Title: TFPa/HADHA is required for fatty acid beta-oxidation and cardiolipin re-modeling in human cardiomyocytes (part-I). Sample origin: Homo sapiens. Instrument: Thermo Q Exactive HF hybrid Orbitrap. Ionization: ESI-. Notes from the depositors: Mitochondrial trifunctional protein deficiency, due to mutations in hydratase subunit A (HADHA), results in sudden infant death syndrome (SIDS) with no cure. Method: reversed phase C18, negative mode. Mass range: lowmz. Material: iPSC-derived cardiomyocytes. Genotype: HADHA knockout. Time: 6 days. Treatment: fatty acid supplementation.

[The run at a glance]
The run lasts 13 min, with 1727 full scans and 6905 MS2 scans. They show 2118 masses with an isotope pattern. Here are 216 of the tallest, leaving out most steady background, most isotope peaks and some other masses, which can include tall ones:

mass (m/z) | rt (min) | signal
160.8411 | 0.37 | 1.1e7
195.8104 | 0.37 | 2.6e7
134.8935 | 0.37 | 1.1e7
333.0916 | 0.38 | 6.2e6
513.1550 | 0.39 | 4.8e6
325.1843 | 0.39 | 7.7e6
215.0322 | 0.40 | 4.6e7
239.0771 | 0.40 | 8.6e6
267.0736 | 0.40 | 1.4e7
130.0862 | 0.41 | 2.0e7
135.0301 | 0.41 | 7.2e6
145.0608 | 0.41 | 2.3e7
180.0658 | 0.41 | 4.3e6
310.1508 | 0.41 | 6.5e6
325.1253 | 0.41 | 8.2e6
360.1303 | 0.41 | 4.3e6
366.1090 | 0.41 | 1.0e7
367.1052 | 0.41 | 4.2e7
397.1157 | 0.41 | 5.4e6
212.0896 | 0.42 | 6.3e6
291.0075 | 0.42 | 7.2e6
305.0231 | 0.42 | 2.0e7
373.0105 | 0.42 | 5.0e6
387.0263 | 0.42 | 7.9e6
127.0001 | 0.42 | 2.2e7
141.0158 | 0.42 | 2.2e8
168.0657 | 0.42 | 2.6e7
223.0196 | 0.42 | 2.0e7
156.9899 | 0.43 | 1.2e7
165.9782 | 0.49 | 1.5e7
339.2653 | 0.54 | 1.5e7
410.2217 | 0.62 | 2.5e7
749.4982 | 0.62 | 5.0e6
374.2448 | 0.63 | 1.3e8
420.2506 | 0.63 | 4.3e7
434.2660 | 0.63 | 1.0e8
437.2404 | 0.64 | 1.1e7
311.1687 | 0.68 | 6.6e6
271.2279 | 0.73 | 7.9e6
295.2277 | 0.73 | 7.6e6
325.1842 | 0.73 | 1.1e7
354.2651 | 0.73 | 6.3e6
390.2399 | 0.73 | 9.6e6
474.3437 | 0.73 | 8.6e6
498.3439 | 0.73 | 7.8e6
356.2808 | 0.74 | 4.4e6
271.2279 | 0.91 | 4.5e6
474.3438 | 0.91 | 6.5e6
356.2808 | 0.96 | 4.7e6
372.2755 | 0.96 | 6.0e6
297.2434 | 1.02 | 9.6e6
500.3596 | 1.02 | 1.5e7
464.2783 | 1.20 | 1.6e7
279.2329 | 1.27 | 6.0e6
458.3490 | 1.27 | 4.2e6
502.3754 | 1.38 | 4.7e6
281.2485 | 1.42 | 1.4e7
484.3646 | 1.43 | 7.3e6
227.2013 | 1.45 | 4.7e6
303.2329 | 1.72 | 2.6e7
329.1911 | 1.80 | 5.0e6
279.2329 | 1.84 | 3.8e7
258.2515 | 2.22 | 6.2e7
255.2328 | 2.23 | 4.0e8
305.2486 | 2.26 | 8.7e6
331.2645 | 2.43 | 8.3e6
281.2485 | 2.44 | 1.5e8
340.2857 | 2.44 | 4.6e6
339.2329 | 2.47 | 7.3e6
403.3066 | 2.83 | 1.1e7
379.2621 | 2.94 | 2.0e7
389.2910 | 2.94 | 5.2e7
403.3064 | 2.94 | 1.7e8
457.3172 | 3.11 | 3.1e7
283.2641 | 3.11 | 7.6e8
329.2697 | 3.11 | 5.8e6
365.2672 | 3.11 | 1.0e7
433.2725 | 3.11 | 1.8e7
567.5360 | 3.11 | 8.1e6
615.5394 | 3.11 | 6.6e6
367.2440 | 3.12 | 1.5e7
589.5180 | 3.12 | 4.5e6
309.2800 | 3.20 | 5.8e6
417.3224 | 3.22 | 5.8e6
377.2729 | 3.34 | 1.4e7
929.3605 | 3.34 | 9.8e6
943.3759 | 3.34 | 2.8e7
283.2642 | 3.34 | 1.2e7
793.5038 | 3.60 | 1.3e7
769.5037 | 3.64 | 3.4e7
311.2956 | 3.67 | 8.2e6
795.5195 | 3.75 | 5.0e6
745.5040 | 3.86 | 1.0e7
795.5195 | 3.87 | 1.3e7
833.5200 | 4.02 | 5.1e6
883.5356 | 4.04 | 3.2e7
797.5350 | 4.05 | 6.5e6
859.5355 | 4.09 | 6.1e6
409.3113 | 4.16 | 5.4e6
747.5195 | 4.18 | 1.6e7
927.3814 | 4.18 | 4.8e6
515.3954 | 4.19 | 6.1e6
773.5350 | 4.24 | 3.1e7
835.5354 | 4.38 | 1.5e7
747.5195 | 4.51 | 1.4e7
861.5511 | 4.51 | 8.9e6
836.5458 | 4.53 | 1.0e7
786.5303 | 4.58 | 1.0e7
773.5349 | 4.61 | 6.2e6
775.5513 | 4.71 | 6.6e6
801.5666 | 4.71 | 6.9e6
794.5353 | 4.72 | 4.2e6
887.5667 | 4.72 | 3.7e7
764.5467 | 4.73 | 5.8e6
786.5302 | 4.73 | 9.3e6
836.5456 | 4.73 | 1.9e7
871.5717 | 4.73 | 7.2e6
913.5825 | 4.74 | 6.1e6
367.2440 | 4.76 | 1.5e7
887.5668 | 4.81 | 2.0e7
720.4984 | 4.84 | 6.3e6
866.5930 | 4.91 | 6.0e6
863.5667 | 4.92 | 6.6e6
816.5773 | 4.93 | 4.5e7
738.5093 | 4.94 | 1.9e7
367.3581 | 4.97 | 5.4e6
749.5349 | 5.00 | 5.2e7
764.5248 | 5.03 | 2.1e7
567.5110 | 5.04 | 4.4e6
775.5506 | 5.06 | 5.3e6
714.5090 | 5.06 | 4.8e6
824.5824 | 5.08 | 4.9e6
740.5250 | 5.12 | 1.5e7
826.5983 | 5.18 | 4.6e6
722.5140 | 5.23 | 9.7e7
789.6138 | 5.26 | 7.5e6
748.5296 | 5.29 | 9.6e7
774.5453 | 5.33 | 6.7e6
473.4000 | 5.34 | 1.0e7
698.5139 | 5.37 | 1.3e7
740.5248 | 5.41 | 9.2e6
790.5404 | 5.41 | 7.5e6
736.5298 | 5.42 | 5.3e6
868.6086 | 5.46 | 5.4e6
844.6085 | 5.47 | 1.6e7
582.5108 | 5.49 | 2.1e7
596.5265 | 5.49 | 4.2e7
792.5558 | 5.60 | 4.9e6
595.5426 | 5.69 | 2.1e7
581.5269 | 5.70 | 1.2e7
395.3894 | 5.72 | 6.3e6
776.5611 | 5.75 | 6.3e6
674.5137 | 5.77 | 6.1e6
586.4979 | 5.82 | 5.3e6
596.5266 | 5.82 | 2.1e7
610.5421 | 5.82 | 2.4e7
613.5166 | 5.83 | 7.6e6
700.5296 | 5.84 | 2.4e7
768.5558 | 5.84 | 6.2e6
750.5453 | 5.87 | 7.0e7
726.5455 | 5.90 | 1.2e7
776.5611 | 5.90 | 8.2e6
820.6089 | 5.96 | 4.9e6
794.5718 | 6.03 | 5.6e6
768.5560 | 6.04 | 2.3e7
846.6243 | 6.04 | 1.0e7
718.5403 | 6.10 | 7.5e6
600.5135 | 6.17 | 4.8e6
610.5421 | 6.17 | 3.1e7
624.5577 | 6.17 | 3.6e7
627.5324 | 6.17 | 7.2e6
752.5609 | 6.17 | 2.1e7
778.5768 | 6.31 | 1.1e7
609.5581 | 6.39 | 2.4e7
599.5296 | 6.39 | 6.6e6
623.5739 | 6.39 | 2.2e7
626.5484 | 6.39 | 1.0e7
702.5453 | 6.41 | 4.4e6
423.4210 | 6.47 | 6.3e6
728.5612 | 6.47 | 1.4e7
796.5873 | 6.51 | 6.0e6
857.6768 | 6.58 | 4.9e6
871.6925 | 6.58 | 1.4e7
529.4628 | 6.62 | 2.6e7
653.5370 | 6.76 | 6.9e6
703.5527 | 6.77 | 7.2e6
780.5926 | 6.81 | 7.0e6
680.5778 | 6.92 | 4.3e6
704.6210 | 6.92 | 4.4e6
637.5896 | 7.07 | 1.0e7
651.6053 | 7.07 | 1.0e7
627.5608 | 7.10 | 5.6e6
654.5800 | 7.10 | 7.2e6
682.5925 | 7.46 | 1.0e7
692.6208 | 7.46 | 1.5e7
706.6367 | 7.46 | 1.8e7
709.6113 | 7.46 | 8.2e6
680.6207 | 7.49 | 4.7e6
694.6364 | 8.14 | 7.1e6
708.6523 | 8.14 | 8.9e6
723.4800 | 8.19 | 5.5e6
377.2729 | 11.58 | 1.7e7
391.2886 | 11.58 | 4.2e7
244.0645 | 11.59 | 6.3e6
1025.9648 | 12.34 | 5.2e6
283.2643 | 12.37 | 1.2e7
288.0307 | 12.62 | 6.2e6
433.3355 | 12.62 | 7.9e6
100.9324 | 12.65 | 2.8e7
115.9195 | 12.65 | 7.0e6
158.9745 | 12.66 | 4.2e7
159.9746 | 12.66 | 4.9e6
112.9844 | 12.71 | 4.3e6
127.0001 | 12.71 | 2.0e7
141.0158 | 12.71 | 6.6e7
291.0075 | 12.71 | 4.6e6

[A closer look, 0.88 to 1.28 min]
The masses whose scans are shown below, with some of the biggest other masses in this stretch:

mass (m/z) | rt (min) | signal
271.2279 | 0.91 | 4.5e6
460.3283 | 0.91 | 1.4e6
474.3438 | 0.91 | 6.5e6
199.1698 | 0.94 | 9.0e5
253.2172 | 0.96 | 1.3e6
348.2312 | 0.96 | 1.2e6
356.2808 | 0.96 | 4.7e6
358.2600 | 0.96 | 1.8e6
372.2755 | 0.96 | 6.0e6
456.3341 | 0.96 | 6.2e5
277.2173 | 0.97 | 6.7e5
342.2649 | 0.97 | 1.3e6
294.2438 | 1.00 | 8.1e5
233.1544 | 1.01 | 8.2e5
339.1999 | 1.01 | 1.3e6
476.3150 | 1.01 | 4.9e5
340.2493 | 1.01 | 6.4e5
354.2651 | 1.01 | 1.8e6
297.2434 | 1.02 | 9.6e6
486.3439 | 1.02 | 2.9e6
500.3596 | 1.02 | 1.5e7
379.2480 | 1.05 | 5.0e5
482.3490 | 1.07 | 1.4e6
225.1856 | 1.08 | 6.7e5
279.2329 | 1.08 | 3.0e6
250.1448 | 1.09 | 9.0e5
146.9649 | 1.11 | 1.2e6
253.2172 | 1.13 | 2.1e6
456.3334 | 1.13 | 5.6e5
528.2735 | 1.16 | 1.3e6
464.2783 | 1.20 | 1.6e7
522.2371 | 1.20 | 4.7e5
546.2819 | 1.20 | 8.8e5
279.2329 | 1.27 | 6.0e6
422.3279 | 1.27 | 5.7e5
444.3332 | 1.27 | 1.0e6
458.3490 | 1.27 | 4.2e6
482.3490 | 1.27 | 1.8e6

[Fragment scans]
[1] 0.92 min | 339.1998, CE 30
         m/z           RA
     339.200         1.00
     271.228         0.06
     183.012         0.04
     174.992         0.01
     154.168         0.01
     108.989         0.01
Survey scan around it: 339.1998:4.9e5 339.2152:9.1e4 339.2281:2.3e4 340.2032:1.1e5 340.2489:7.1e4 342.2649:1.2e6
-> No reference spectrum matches. Tentative formulas, best first: C19H31O3S-, score 0.32.

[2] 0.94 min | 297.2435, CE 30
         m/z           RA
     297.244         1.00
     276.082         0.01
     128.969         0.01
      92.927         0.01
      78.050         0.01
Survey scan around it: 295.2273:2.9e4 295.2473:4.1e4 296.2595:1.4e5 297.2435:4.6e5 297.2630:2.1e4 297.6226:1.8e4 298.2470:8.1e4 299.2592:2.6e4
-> Composition C18H33O3-; not identified further. This scan alone may not settle the call.

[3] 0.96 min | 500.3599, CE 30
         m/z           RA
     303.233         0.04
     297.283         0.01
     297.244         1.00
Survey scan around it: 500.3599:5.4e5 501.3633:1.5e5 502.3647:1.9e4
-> Ion formula probably C27H50NO7-.
Peak assignments: 297.244 C18H33O3-

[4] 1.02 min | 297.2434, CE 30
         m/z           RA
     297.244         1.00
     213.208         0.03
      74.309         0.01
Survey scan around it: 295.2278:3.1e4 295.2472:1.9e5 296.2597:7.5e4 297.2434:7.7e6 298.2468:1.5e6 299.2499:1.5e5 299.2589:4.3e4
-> Elutes with scan 3, which has this ion among its fragments, so it may be a piece formed before the scan. From this scan alone: Ion formula probably C18H33O3-. May be an in-source fragment.

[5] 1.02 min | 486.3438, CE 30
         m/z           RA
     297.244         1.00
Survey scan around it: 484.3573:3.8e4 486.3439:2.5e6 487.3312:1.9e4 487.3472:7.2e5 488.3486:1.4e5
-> Comes out with scan 3, and together they fit one molecule, C25H47NO5, as [M+CH3COO]- there and [M+HCOO]- here. So this ion is probably C26H48NO7-.
Peak assignments: 297.244 C18H33O3- loss of C8H15NO4

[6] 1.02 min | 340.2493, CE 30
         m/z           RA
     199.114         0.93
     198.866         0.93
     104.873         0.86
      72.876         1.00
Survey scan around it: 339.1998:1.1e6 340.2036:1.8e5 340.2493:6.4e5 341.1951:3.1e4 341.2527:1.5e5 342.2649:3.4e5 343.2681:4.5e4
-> Ion formula probably C19H34NO4-. Another ion of the same compound would help confirm this.

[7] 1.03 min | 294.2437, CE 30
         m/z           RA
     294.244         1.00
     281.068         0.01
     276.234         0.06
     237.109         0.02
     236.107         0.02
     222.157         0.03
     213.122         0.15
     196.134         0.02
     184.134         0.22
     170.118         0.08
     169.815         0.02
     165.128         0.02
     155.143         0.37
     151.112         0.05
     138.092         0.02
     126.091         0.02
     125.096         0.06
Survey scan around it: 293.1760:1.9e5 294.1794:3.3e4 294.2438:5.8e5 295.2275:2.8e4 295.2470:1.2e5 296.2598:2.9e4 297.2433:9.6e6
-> Comes out with scan 6, and together they fit one molecule, C18H33NO2, as [M+HCOO]- there and [M-H]- here. Tentatively the lipid FA 18:2;O amide (C18H33NO2, [M-H]-). This scan alone may not settle the call.
Peak assignments: 294.244 C18H32NO2- precursor; 276.234 C18H30NO- loss of H2O; 196.134 C11H18NO2- loss of C7H14; 184.134 C10H18NO2- loss of C8H14; 165.128 C11H17O- loss of C7H15NO; 155.143 C10H19O- loss of C8H13NO; 151.112 C10H15O- loss of C8H17NO; 138.092 C8H12NO- loss of C10H20O

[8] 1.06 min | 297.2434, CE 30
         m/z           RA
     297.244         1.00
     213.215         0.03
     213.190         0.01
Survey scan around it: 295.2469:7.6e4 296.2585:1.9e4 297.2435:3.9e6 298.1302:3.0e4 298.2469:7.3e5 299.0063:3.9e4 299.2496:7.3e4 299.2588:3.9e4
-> Appears at about the same time as scan 3, whose fragments include this mass, so it may be a piece formed before the scan. From this scan alone: Ion formula probably C18H33O3-. May be an in-source fragment.

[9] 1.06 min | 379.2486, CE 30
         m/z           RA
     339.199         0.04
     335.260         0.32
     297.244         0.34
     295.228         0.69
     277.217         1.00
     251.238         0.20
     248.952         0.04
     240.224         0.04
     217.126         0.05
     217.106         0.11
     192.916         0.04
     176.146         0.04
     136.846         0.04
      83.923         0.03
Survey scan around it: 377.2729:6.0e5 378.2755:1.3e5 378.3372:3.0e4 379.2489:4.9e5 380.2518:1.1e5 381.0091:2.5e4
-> Ion formula probably C22H35O5-.
Peak assignments: 335.260 C21H35O3- loss of CO2; 297.244 C18H33O3- loss of C4H2O2; 295.228 C18H31O3- loss of C4H4O2; 277.217 C18H29O2- loss of C4H6O3; 251.238 C17H31O- loss of C5H4O4

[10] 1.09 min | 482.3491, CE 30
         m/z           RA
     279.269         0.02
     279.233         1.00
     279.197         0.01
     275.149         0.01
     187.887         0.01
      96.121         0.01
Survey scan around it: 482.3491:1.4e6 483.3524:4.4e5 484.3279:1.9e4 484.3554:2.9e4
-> Ion formula probably C27H48NO6-. Another ion of the same compound would help confirm this.
Peak assignments: 279.233 C18H31O2-

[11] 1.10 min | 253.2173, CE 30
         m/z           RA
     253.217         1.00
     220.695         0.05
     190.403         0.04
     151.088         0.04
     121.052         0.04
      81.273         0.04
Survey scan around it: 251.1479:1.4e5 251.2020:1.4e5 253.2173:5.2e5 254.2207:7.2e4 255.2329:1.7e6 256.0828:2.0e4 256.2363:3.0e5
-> Ion formula probably C16H29O2-. May be an in-source fragment.

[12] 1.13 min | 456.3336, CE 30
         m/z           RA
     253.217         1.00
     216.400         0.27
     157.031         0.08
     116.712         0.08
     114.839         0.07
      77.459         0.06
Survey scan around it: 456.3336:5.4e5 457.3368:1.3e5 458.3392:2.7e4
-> Ion formula probably C25H46NO6-.
Peak assignments: 253.217 C16H29O2-

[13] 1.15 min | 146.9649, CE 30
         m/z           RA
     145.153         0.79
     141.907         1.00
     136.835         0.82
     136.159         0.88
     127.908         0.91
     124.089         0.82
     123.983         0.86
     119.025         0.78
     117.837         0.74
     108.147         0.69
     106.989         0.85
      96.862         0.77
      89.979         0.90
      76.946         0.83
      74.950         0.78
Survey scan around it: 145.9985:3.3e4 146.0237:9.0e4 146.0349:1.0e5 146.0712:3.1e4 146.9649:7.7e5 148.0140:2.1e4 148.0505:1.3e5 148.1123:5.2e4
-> Reads as inorganic or metal-containing ion.

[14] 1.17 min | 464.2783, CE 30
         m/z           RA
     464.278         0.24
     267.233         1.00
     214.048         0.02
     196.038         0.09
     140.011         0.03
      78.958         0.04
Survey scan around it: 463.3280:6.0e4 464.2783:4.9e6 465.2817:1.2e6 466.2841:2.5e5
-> Lipid: LPE 17:1 (C22H44NO7P, [M-H]-).
Peak assignments: 464.278 C22H43NO7P- precursor; 267.233 C17H31O2- loss of C5H12NO5P; 196.038 C5H11NO5P-

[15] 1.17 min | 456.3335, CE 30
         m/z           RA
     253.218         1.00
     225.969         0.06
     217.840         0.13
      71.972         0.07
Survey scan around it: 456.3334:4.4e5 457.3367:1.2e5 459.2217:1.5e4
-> Composition C25H46NO6-; not identified further.
Peak assignments: 253.218 C16H29O2-

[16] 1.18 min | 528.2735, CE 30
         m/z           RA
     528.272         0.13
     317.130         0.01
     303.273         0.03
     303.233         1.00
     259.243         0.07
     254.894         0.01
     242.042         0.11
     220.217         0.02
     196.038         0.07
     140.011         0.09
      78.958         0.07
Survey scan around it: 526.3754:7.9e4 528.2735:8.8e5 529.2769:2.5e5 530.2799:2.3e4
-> Likely formula C26H44NO8P ([M-H]-, ion C26H43NO8P-).
Possible structures for C26H44NO8P [M-H]- (probability): CCCCCC=CCC=CCC=CCC=CCCCC(=O)OC(COC=O)COP(=O)(O)OCCN (in silico): 0.12; CCCCCC=CCC=CCC=CCC=CCCCC(=O)OCC(COP(=O)(O)OCCN)OC=O (in silico): 0.06; not listed: 0.82
Peak assignments: 528.272 C26H43NO8P- precursor; 303.233 C20H31O2-; 259.243 C19H31-; 242.042 C6H13NO7P-; 196.038 C5H11NO5P-; 140.011 C2H7NO4P-

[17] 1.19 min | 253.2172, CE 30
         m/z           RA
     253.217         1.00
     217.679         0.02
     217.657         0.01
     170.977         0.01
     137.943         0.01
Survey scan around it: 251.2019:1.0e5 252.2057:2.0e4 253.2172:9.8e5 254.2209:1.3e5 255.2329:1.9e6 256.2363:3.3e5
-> Composition C16H29O2-; not identified further. May be an in-source fragment.

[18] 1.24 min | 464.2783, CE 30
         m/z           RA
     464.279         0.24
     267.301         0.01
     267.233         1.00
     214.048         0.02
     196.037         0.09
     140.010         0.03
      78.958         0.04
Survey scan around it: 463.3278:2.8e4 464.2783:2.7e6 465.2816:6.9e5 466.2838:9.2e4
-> Level 3: LPE 17:1 | C22H44NO7P | [M-H]-. The chain is known only by its carbons and double bonds.
Peak assignments: 464.279 C22H43NO7P- precursor; 267.233 C17H31O2- loss of C5H12NO5P; 196.037 C5H11NO5P-

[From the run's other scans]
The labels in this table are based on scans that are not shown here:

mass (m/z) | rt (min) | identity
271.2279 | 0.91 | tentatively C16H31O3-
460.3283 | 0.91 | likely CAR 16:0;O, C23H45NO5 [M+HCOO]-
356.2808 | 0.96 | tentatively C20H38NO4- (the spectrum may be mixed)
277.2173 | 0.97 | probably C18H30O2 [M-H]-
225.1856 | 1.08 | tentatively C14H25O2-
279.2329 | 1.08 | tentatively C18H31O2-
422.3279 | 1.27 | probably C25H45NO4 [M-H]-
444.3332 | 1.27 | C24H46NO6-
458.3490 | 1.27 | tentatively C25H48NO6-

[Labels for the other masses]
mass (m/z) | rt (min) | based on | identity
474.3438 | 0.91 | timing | probably [M+CH3COO]- of the molecule that gives 460.3283 (likely CAR 16:0;O)
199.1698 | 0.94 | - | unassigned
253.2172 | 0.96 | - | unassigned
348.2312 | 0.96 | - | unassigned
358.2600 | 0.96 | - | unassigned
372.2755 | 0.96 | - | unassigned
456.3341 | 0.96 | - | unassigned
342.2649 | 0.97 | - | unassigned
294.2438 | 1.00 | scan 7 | tentatively FA 18:2;O amide, C18H33NO2 [M-H]-, usually a lab contaminant
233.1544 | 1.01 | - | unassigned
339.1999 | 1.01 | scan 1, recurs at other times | unassigned (perhaps background, or a peak's tail)
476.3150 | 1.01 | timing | probably [M+Cl]- of the molecule that gives 500.3596 (tentatively C25H47NO5)
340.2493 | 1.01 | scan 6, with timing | probably [M+HCOO]- of the molecule that gives 294.2438 (tentatively FA 18:2;O amide), usually a lab contaminant
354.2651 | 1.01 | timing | probably [M+CH3COO]- of the molecule that gives 294.2438 (tentatively FA 18:2;O amide), usually a lab contaminant
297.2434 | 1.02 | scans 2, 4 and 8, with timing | C18H33O3-, probably an in-source fragment of the molecule that gives 500.3596 (tentatively C25H47NO5)
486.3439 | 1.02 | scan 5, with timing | probably [M+HCOO]- of the molecule that gives 500.3596 (tentatively C25H47NO5)
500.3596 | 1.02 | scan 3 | tentatively C27H50NO7-, which with 486.3439, 476.3150 and 297.2434 fits [M+CH3COO]- of C25H47NO5
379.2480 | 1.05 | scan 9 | tentatively C22H35O5-
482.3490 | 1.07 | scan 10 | tentatively C27H48NO6-
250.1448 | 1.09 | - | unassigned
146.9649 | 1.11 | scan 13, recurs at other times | probably an inorganic or metal-containing ion (perhaps background, or a peak's tail)
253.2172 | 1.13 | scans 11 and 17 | tentatively C16H29O2-
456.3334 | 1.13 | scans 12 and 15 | tentatively C25H46NO6-
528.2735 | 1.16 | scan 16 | probably C26H44NO8P [M-H]-
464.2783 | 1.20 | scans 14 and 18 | LPE 17:1, C22H44NO7P [M-H]-
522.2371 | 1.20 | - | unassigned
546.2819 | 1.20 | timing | probably [M-H+CH3COONa]- of the molecule that gives 464.2783 (LPE 17:1)
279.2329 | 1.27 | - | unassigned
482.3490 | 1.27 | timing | probably [M+CH3COO]- of the molecule that gives 422.3279 (C25H45NO4)

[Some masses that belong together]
- At 0.91 min, 2 masses probably come from one molecule, likely CAR 16:0;O (C23H45NO5): 460.3283 [M+HCOO]- and 474.3438 [M+CH3COO]-.
- At 1.00 min, 3 masses probably come from one molecule, tentatively FA 18:2;O amide (C18H33NO2), usually a lab contaminant: 294.2438 [M-H]-, 340.2493 [M+HCOO]- and 354.2651 [M+CH3COO]-.
- At 1.02 min, 4 masses probably come from one molecule, C25H47NO5: 500.3596 [M+CH3COO]-, 486.3439 [M+HCOO]-, 476.3150 [M+Cl]- and 297.2434 fragment.
- At 1.20 min, 2 masses probably come from one molecule, LPE 17:1 (C22H44NO7P): 464.2783 [M-H]- and 546.2819 [M-H+CH3COONa]-.
- At 1.27 min, 2 masses probably come from one molecule, C25H45NO4: 422.3279 [M-H]- and 482.3490 [M+CH3COO]-.